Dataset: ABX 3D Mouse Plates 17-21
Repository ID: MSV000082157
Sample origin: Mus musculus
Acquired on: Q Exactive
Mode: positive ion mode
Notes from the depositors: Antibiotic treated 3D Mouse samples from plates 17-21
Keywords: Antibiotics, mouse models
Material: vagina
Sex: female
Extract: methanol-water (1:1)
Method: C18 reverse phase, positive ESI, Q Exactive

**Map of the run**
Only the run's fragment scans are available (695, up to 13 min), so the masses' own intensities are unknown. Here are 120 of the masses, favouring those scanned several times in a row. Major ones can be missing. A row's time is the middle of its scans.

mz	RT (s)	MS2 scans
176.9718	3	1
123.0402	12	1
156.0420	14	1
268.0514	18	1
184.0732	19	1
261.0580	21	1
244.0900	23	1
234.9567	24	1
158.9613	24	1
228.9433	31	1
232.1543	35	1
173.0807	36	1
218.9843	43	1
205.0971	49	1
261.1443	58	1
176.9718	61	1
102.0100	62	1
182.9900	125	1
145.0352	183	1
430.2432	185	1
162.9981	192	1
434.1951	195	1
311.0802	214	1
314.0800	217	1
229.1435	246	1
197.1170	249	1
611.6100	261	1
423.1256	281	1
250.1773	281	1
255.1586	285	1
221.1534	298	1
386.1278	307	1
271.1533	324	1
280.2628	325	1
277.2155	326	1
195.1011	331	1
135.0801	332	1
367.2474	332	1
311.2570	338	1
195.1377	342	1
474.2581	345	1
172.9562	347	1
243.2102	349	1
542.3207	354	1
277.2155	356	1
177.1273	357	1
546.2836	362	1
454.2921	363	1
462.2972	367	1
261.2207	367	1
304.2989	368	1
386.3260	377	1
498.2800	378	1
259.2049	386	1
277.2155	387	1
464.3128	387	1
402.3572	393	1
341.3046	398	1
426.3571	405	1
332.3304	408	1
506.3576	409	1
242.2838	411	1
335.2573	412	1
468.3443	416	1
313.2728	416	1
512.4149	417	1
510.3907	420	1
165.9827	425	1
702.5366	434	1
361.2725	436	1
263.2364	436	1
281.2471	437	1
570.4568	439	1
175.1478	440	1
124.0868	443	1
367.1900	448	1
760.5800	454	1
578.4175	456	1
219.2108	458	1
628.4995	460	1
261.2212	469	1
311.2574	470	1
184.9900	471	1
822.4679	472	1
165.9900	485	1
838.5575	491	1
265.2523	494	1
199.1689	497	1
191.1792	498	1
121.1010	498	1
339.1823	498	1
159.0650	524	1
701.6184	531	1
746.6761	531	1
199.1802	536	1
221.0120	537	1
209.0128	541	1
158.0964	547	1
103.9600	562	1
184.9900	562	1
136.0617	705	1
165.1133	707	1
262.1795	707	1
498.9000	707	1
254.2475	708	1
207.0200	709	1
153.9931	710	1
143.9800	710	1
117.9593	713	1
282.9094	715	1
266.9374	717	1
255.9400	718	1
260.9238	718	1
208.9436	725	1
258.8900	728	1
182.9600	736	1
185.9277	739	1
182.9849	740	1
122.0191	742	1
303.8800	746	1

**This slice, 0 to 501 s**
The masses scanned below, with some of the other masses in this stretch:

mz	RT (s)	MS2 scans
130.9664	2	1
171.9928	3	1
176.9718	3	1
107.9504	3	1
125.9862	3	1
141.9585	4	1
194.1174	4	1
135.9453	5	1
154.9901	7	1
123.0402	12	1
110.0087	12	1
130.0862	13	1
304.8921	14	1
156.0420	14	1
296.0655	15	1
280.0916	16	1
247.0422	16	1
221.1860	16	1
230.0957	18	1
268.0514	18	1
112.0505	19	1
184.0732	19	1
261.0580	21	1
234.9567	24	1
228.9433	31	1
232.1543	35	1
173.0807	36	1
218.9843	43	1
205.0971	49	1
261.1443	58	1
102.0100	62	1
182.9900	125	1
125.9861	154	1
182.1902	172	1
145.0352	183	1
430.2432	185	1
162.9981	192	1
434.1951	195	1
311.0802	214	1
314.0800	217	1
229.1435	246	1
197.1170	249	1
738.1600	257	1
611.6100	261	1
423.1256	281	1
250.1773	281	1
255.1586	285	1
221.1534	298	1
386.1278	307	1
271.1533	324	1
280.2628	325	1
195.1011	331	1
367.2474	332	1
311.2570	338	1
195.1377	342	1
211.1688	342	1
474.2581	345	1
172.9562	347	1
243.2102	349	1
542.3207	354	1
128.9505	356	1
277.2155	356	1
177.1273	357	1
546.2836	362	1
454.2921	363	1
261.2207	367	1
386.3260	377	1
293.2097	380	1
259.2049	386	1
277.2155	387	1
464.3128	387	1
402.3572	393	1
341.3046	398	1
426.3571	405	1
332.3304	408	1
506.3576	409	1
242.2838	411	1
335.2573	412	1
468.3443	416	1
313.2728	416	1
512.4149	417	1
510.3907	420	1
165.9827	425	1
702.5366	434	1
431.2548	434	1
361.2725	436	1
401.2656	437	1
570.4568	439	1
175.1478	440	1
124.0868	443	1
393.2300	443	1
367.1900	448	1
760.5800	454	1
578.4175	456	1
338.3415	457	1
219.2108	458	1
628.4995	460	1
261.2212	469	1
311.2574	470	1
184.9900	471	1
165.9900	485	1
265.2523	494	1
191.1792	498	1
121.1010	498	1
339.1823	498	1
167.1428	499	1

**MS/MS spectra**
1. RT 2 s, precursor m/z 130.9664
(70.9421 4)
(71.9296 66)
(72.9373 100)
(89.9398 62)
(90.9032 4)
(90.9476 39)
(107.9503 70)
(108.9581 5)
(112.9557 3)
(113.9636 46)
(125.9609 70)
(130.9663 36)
Reads as inorganic or metal-containing ion. (p = 0.80)

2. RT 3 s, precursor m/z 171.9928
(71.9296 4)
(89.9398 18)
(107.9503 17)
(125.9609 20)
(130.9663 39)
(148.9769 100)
Reads as inorganic or metal-containing ion. (p = 0.80)

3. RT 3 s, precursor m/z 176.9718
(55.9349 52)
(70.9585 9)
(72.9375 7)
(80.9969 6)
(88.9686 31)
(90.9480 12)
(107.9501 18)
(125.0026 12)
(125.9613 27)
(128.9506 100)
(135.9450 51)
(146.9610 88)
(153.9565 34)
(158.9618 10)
Reads as inorganic or metal-containing ion. (p = 0.80)

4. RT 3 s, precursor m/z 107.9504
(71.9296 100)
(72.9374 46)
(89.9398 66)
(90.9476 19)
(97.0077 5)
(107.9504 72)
Reads as inorganic or metal-containing ion. (p = 0.80)

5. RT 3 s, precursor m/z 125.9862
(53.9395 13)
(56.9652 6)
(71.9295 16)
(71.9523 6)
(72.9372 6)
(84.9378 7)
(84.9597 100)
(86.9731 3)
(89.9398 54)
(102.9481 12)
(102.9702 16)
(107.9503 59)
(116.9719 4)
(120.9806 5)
Reads as inorganic or metal-containing ion. (p = 0.80)

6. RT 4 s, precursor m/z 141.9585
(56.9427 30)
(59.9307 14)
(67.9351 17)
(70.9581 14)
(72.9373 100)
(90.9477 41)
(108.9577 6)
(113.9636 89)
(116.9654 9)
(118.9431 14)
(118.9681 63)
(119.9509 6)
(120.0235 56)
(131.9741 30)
Reads as inorganic or metal-containing ion. (p = 0.80)

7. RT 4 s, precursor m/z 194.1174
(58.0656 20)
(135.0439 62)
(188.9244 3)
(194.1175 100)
Tentatively (4-carboxyphenyl)methyl-trimethylazanium, C[N+](C)(C)Cc1ccc(C(=O)O)cc1 or a related isomer (C11H16NO2, [M]+). (p = 0.50).
Candidates for C11H16NO2 [M]+, with the chance of each: (4-carboxyphenyl)methyl-trimethylazanium, C[N+](C)(C)Cc1ccc(C(=O)O)cc1: 0.29; (3-carboxyphenyl)methyl-trimethylazanium, C[N+](C)(C)Cc1cccc(C(=O)O)c1: 0.03; none of these: 0.68
Assigned peaks: 58.0656: C3H8N+; 135.0439: C8H7O2+; 194.1175: C11H16NO2+ precursor

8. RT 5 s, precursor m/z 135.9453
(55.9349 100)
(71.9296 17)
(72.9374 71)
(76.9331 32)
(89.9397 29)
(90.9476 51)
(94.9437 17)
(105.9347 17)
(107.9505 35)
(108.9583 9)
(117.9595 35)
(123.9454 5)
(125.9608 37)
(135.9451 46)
Reads as inorganic or metal-containing ion. (p = 0.80)

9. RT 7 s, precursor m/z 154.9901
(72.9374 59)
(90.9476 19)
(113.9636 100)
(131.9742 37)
Reads as inorganic or metal-containing ion. (p = 0.80)

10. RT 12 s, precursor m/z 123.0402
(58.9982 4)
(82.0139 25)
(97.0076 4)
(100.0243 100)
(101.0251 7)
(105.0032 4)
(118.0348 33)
Reads as magnesium adduct ion (MgC4H7N2O+). (p = 0.89)

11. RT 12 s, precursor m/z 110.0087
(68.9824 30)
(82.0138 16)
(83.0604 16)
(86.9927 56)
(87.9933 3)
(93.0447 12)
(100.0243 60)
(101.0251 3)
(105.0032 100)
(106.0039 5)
Reads as magnesium adduct ion (MgC3H4NO2+). (p = 0.96)

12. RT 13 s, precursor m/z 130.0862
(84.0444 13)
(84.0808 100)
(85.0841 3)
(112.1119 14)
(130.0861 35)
Tentatively Pipecolic acid, O=C(O)C1CCCCN1 (C6H11NO2, [M+H]+). (p = 0.68).
Candidates for C6H11NO2 [M+H]+, with the chance of each: Pipecolic acid, O=C(O)C1CCCCN1: 0.68; none of these: 0.32
Assigned peaks: 84.0444: C4H6NO+; 84.0808: C5H10N+; 130.0861: C6H12NO2+ precursor

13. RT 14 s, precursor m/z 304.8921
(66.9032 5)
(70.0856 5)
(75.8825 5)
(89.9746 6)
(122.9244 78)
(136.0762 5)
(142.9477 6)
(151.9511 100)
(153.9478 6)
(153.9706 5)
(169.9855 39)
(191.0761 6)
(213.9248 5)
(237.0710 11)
Reads as inorganic or metal-containing ion. (p = 0.80)

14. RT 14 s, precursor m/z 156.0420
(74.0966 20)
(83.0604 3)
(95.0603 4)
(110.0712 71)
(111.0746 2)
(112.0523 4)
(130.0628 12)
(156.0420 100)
Reads as inorganic or metal-containing ion. This scan alone may not settle the call. (p = 0.78)

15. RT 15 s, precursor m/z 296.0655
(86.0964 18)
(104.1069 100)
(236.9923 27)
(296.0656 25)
Likely Glycero-3-phosphocholine, C[N+](C)(C)CCOP(=O)([O-])OCC(O)CO (C8H20NO6P, [M+K]+). (p = 0.87).
Candidates for C8H20NO6P [M+K]+, with the chance of each: Glycero-3-phosphocholine, C[N+](C)(C)CCOP(=O)([O-])OCC(O)CO: 0.87; none of these: 0.13
Assigned peaks: 86.0964: C5H12N+; 104.1069: C5H14NO+ choline; 236.9923: C5H11KO6P+ (piece *CCOP(=O)([O-])OCC(O)CO); 296.0656: C8H20KNO6P+ precursor

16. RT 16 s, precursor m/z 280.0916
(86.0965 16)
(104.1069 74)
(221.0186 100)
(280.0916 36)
Appears at about the same time as scan 15, and together they fit one molecule, C8H20NO6P, as [M+K]+ there and [M+Na]+ here. Glycero-3-phosphocholine, C[N+](C)(C)CCOP(=O)([O-])OCC(O)CO; C8H20NO6P, [M+Na]+. No standard was run. (p = 0.98).
Candidates for C8H20NO6P [M+Na]+, with the chance of each: Glycero-3-phosphocholine, C[N+](C)(C)CCOP(=O)([O-])OCC(O)CO: 0.98; none of these: 0.02
Assigned peaks: 86.0965: C5H12N+; 104.1069: C5H14NO+ choline; 221.0186: C5H11NaO6P+ (piece *CCOP(=O)([O-])OCC(O)CO); 280.0916: C8H20NNaO6P+ precursor

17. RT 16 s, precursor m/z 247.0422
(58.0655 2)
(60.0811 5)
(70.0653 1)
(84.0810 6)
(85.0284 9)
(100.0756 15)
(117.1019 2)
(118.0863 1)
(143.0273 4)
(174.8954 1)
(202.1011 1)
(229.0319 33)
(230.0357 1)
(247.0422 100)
Losses from the precursor: H2O to 229.0319. By mass alone: 85.0284 C4H5O2+. Tentative formulas, best first: C5H15N2O5S2+ 0.21.

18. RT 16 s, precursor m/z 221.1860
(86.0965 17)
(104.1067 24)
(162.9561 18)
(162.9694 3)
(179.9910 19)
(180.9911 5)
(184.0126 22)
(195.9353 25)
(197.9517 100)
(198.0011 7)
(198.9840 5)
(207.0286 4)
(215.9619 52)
By mass alone: 104.1067 C5H14NO+, 86.0965 C5H12N+.

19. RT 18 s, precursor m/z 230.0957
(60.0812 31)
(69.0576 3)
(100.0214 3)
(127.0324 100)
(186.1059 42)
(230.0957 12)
Neutral formula C9H15N3O2S ([M+H]+); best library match Ergothioneine, SMILES c1[nH]c(=S)[nH]c1CC(C(=O)[O-])[N+](C)(C)C.
Assigned peaks: 60.0812: C3H10N+ protonated trimethylamine; 100.0214: C4H6NS+; 127.0324: C5H7N2S+; 186.1059: C8H16N3S+; 230.0957: C9H16N3O2S+ precursor

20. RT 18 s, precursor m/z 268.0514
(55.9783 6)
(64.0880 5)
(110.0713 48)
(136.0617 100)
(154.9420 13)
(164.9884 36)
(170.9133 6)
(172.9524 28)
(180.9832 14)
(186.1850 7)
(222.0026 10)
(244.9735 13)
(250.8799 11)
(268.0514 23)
Comes out with scan 19, and the two masses fit one molecule, C9H15N3O2S, as [M+H]+ there and [M+K]+ here. The ion is then C9H15KN3O2S+.

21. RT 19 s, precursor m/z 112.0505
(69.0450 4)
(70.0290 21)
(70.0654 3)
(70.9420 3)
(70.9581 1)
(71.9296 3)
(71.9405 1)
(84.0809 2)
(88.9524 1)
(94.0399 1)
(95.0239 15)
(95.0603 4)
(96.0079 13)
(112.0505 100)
Likely Cytosine, N=c1ccnc(O)[nH]1 (C4H5N3O, [M+H]+). (p = 0.72).
Candidates for C4H5N3O [M+H]+, with the chance of each: Cytosine, N=c1ccnc(O)[nH]1: 0.72; Isocytosine, Nc1nc(=O)cc[nH]1: 0.04; none of these: 0.24
Assigned peaks: 69.0450: C3H5N2+; 70.0290: C3H4NO+; 94.0399: C4H4N3+; 95.0239: C4H3N2O+; 112.0505: C4H6N3O+ precursor

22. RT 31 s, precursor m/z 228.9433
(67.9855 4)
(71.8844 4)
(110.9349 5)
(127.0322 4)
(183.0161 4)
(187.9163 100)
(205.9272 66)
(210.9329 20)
Reads as inorganic or metal-containing ion. (p = 0.80)

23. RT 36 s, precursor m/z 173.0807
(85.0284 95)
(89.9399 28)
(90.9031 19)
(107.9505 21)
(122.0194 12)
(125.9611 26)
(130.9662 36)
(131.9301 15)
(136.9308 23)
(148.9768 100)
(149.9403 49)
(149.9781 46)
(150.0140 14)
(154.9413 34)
Tentative composition C8H13O4+. Possibly formed in the source. Some main peaks are unassigned, so the spectrum may be mixed.

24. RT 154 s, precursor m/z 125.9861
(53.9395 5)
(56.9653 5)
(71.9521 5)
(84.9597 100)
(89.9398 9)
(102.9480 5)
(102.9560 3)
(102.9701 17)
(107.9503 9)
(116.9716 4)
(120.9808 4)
Reads as inorganic or metal-containing ion. (p = 0.80)

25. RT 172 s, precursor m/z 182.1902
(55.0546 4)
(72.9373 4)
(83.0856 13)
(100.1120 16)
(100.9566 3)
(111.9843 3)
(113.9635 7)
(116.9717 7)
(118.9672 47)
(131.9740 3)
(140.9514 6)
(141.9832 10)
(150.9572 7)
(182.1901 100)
Composition C12H24N+; not identified further.

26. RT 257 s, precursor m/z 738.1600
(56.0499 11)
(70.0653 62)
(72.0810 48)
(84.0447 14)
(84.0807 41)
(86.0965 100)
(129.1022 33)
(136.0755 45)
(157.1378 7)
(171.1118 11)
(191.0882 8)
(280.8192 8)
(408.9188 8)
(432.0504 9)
By mass alone: 136.0755 C8H10NO+, 129.1022 C6H13N2O+, 86.0965 C5H12N+, 84.0807 C5H10N+, 84.0447 C4H6NO+, 72.0810 C4H10N+, 70.0653 C4H8N+, 56.0499 C3H6N+.

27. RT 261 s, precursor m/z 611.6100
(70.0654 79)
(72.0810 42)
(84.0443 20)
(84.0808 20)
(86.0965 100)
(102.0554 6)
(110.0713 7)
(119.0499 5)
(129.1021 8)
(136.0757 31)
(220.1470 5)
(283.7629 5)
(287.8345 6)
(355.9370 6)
By mass alone: 136.0757 C8H10NO+, 129.1021 C6H13N2O+, 110.0713 C5H8N3+, 102.0554 C4H8NO2+, 86.0965 C5H12N+, 84.0808 C5H10N+, 84.0443 C4H6NO+, 72.0810 C4H10N+, 70.0654 C4H8N+. Tentative formulas, best first: C38H79N2O3+ 0.19.

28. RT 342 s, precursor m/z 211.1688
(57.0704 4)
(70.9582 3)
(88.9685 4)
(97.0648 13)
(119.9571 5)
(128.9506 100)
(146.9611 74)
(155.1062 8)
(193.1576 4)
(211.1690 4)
Tentative composition C13H23O2+. This scan alone may not settle the call. Some main peaks are unassigned, so the spectrum may be mixed.

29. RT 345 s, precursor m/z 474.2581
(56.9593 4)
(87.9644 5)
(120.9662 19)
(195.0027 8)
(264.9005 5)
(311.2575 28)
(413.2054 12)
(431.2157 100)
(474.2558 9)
A weak lead: LPE 16:1, C21H42NO7P, [M+Na]+. (p = 0.51).
Assigned peaks: 195.0027: C3H9NaO6P+; 311.2575: C19H35O3+; 413.2054: C19H35NaO6P+; 431.2157: C19H37NaO7P+; 474.2558: C21H42NNaO7P+ precursor

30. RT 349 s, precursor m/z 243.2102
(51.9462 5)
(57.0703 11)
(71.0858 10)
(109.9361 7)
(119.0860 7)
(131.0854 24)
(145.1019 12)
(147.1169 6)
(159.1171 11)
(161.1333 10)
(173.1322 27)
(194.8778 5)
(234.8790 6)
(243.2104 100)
Composition C18H27+; not identified further. This scan alone may not settle the call. (p = 0.95).
Assigned peaks: 57.0703: C4H9+; 71.0858: C5H11+; 119.0860: C9H11+; 131.0854: C10H11+; 145.1019: C11H13+; 147.1169: C11H15+; 159.1171: C12H15+; 161.1333: C12H17+; 173.1322: C13H17+; 243.2104: C18H27+ precursor

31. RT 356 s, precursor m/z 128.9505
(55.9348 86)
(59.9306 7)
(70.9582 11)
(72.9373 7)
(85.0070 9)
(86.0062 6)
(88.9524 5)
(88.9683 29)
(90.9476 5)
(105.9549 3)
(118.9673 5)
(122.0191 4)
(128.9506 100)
Reads as inorganic or metal-containing ion. (p = 0.80)

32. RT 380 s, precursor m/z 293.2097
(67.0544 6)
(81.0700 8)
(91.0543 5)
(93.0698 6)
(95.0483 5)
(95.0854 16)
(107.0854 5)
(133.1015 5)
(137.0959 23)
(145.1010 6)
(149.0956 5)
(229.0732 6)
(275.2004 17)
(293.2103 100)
Composition C18H29O3+; not identified further. This scan alone may not settle the call. (p = 0.94).
Assigned peaks: 67.0544: C5H7+; 81.0700: C6H9+; 91.0543: C7H7+; 93.0698: C7H9+; 95.0483: C6H7O+; 95.0854: C7H11+; 107.0854: C8H11+; 133.1015: C10H13+; 137.0959: C9H13O+; 145.1010: C11H13+; 149.0956: C10H13O+; 275.2004: C18H27O2+; 293.2103: C18H29O3+ precursor

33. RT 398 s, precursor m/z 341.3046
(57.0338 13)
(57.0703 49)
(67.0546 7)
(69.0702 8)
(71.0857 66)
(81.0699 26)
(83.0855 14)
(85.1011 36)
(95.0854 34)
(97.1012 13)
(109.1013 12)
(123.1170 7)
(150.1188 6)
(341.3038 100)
Likely the lipid MG 18:0 (C21H42O4, [M+H-H2O]+). (p = 0.80).
Assigned peaks: 57.0338: C3H5O+; 57.0703: C4H9+; 67.0546: C5H7+; 69.0702: C5H9+; 71.0857: C5H11+; 81.0699: C6H9+; 83.0855: C6H11+; 85.1011: C6H13+; 95.0854: C7H11+; 97.1012: C7H13+; 109.1013: C8H13+; 123.1170: C9H15+; 341.3038: C21H41O3+ precursor

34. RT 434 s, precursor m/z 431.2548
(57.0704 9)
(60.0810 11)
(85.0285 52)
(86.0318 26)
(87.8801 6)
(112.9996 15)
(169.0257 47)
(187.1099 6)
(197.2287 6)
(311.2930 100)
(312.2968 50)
By mass alone: 85.0285 C4H5O2+, 60.0810 C3H10N+, 57.0704 C4H9+.

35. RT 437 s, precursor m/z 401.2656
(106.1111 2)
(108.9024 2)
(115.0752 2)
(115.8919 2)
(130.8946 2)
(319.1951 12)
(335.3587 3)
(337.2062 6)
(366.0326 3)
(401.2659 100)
Composition C23H38NaO4+; not identified further. Another ion of the same compound would help confirm this.

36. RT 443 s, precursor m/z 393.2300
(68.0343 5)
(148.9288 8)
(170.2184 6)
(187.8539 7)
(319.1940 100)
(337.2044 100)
Tentative formulas, best first: C22H34ClN2O2+ 0.25.

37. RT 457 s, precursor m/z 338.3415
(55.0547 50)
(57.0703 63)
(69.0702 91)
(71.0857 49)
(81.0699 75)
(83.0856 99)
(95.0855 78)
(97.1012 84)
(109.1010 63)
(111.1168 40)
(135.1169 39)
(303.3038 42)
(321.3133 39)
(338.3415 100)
Likely formula C22H43NO ([M+H]+, ion C22H44NO+). (p = 0.94).
Assigned peaks: 55.0547: C4H7+; 57.0703: C4H9+; 69.0702: C5H9+; 71.0857: C5H11+; 81.0699: C6H9+; 83.0856: C6H11+; 95.0855: C7H11+; 97.1012: C7H13+; 109.1010: C8H13+; 111.1168: C8H15+; 135.1169: C10H15+; 303.3038: C22H39+; 338.3415: C22H44NO+ precursor

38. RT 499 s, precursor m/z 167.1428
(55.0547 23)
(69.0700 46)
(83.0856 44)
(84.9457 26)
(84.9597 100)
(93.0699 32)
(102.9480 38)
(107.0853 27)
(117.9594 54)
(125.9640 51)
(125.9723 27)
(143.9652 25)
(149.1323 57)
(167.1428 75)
Composition C11H19O+; not identified further.

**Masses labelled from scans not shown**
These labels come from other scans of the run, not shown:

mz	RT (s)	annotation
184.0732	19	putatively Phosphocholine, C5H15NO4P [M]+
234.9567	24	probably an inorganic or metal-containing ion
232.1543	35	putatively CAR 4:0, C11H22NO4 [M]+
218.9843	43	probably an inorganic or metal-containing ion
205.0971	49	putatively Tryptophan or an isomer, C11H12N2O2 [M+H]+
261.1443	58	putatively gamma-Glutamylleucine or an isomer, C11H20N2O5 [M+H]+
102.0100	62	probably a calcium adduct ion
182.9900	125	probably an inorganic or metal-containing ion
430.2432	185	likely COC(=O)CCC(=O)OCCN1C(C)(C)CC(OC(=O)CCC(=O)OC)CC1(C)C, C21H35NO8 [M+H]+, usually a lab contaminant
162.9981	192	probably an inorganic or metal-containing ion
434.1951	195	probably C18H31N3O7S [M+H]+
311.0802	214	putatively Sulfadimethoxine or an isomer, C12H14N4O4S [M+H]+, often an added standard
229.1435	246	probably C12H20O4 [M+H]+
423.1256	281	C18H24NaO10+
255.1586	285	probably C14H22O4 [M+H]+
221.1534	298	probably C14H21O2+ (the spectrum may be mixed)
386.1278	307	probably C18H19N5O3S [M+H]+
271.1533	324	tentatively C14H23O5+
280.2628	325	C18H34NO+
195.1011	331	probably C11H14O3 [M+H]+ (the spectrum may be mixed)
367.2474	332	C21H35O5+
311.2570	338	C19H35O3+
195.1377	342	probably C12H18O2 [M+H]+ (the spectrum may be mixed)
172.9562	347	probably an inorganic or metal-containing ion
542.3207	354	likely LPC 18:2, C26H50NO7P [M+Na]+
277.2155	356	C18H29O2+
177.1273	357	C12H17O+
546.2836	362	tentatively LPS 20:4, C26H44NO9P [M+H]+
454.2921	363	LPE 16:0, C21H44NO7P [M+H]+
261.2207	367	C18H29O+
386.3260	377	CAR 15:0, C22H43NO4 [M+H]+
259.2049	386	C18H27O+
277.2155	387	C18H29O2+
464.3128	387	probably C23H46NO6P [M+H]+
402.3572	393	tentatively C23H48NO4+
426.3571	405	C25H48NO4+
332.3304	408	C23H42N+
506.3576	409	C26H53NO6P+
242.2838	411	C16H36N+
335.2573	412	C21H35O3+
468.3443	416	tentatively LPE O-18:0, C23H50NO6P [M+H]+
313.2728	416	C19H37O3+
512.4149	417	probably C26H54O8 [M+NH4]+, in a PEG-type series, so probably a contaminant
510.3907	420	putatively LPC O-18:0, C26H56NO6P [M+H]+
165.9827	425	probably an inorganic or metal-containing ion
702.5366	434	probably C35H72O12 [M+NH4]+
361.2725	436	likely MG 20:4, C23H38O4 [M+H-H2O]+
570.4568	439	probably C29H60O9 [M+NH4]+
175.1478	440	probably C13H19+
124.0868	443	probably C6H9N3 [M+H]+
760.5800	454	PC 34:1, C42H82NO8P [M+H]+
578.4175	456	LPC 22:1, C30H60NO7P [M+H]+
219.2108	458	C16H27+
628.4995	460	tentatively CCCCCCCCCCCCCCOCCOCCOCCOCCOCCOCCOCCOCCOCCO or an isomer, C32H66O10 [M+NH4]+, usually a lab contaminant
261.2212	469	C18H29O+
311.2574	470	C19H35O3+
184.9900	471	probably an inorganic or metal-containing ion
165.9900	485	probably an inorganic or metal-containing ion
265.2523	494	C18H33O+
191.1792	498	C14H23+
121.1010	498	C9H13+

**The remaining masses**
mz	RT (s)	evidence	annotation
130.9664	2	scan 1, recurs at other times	probably an inorganic or metal-containing ion (perhaps background, or a peak's tail)
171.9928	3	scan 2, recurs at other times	probably an inorganic or metal-containing ion (perhaps background, or a peak's tail)
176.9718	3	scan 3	probably an inorganic or metal-containing ion
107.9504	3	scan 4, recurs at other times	probably an inorganic or metal-containing ion (perhaps background, or a peak's tail)
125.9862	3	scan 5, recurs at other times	probably an inorganic or metal-containing ion (perhaps background, or a peak's tail)
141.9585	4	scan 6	probably an inorganic or metal-containing ion
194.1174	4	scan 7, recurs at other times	tentatively (4-carboxyphenyl)methyl-trimethylazanium or an isomer, C11H16NO2 [M]+, usually a lab contaminant (perhaps background, or a peak's tail)
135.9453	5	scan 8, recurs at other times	probably an inorganic or metal-containing ion (perhaps background, or a peak's tail)
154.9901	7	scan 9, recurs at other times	probably an inorganic or metal-containing ion (perhaps background, or a peak's tail)
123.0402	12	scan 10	probably a magnesium adduct ion
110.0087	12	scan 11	probably a magnesium adduct ion
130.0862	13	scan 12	tentatively Pipecolic acid, C6H11NO2 [M+H]+
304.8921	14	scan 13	probably an inorganic or metal-containing ion
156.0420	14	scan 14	probably an inorganic or metal-containing ion
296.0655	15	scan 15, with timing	probably [M+K]+ of the molecule that gives 280.0916 (Glycero-3-phosphocholine)
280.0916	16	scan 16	Glycero-3-phosphocholine, C8H20NO6P [M+Na]+
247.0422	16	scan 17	unknown
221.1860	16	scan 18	unknown
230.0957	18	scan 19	putatively Ergothioneine, C9H15N3O2S [M+H]+
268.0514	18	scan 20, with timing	probably [M+K]+ of the molecule that gives 230.0957 (putatively Ergothioneine)
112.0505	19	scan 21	likely Cytosine, C4H5N3O [M+H]+
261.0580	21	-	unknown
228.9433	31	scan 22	probably an inorganic or metal-containing ion
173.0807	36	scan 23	tentatively C8H13O4+ (the spectrum may be mixed)
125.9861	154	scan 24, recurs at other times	probably an inorganic or metal-containing ion (perhaps background, or a peak's tail)
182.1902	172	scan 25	probably C12H24N+
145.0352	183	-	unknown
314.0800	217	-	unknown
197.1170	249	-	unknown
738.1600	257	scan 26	unknown
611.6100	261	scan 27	unknown
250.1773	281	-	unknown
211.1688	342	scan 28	tentatively C13H23O2+ (the spectrum may be mixed)
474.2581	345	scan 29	tentatively LPE 16:1, C21H42NO7P [M+Na]+
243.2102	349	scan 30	probably C18H27+
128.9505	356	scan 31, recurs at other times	probably an inorganic or metal-containing ion (perhaps background, or a peak's tail)
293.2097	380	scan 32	probably C18H29O3+
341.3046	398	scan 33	likely MG 18:0, C21H42O4 [M+H-H2O]+
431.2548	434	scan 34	unknown
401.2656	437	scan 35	probably C23H38NaO4+
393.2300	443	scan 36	unknown
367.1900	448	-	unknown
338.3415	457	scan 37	probably C22H43NO [M+H]+
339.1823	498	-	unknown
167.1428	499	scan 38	probably C11H19O+

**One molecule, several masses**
- At 16 s, 2 masses probably come from one molecule, Glycero-3-phosphocholine (C8H20NO6P): 280.0916 [M+Na]+ and 296.0655 [M+K]+.
- At 18 s, 2 masses probably come from one molecule, putatively Ergothioneine (C9H15N3O2S): 230.0957 [M+H]+ and 268.0514 [M+K]+.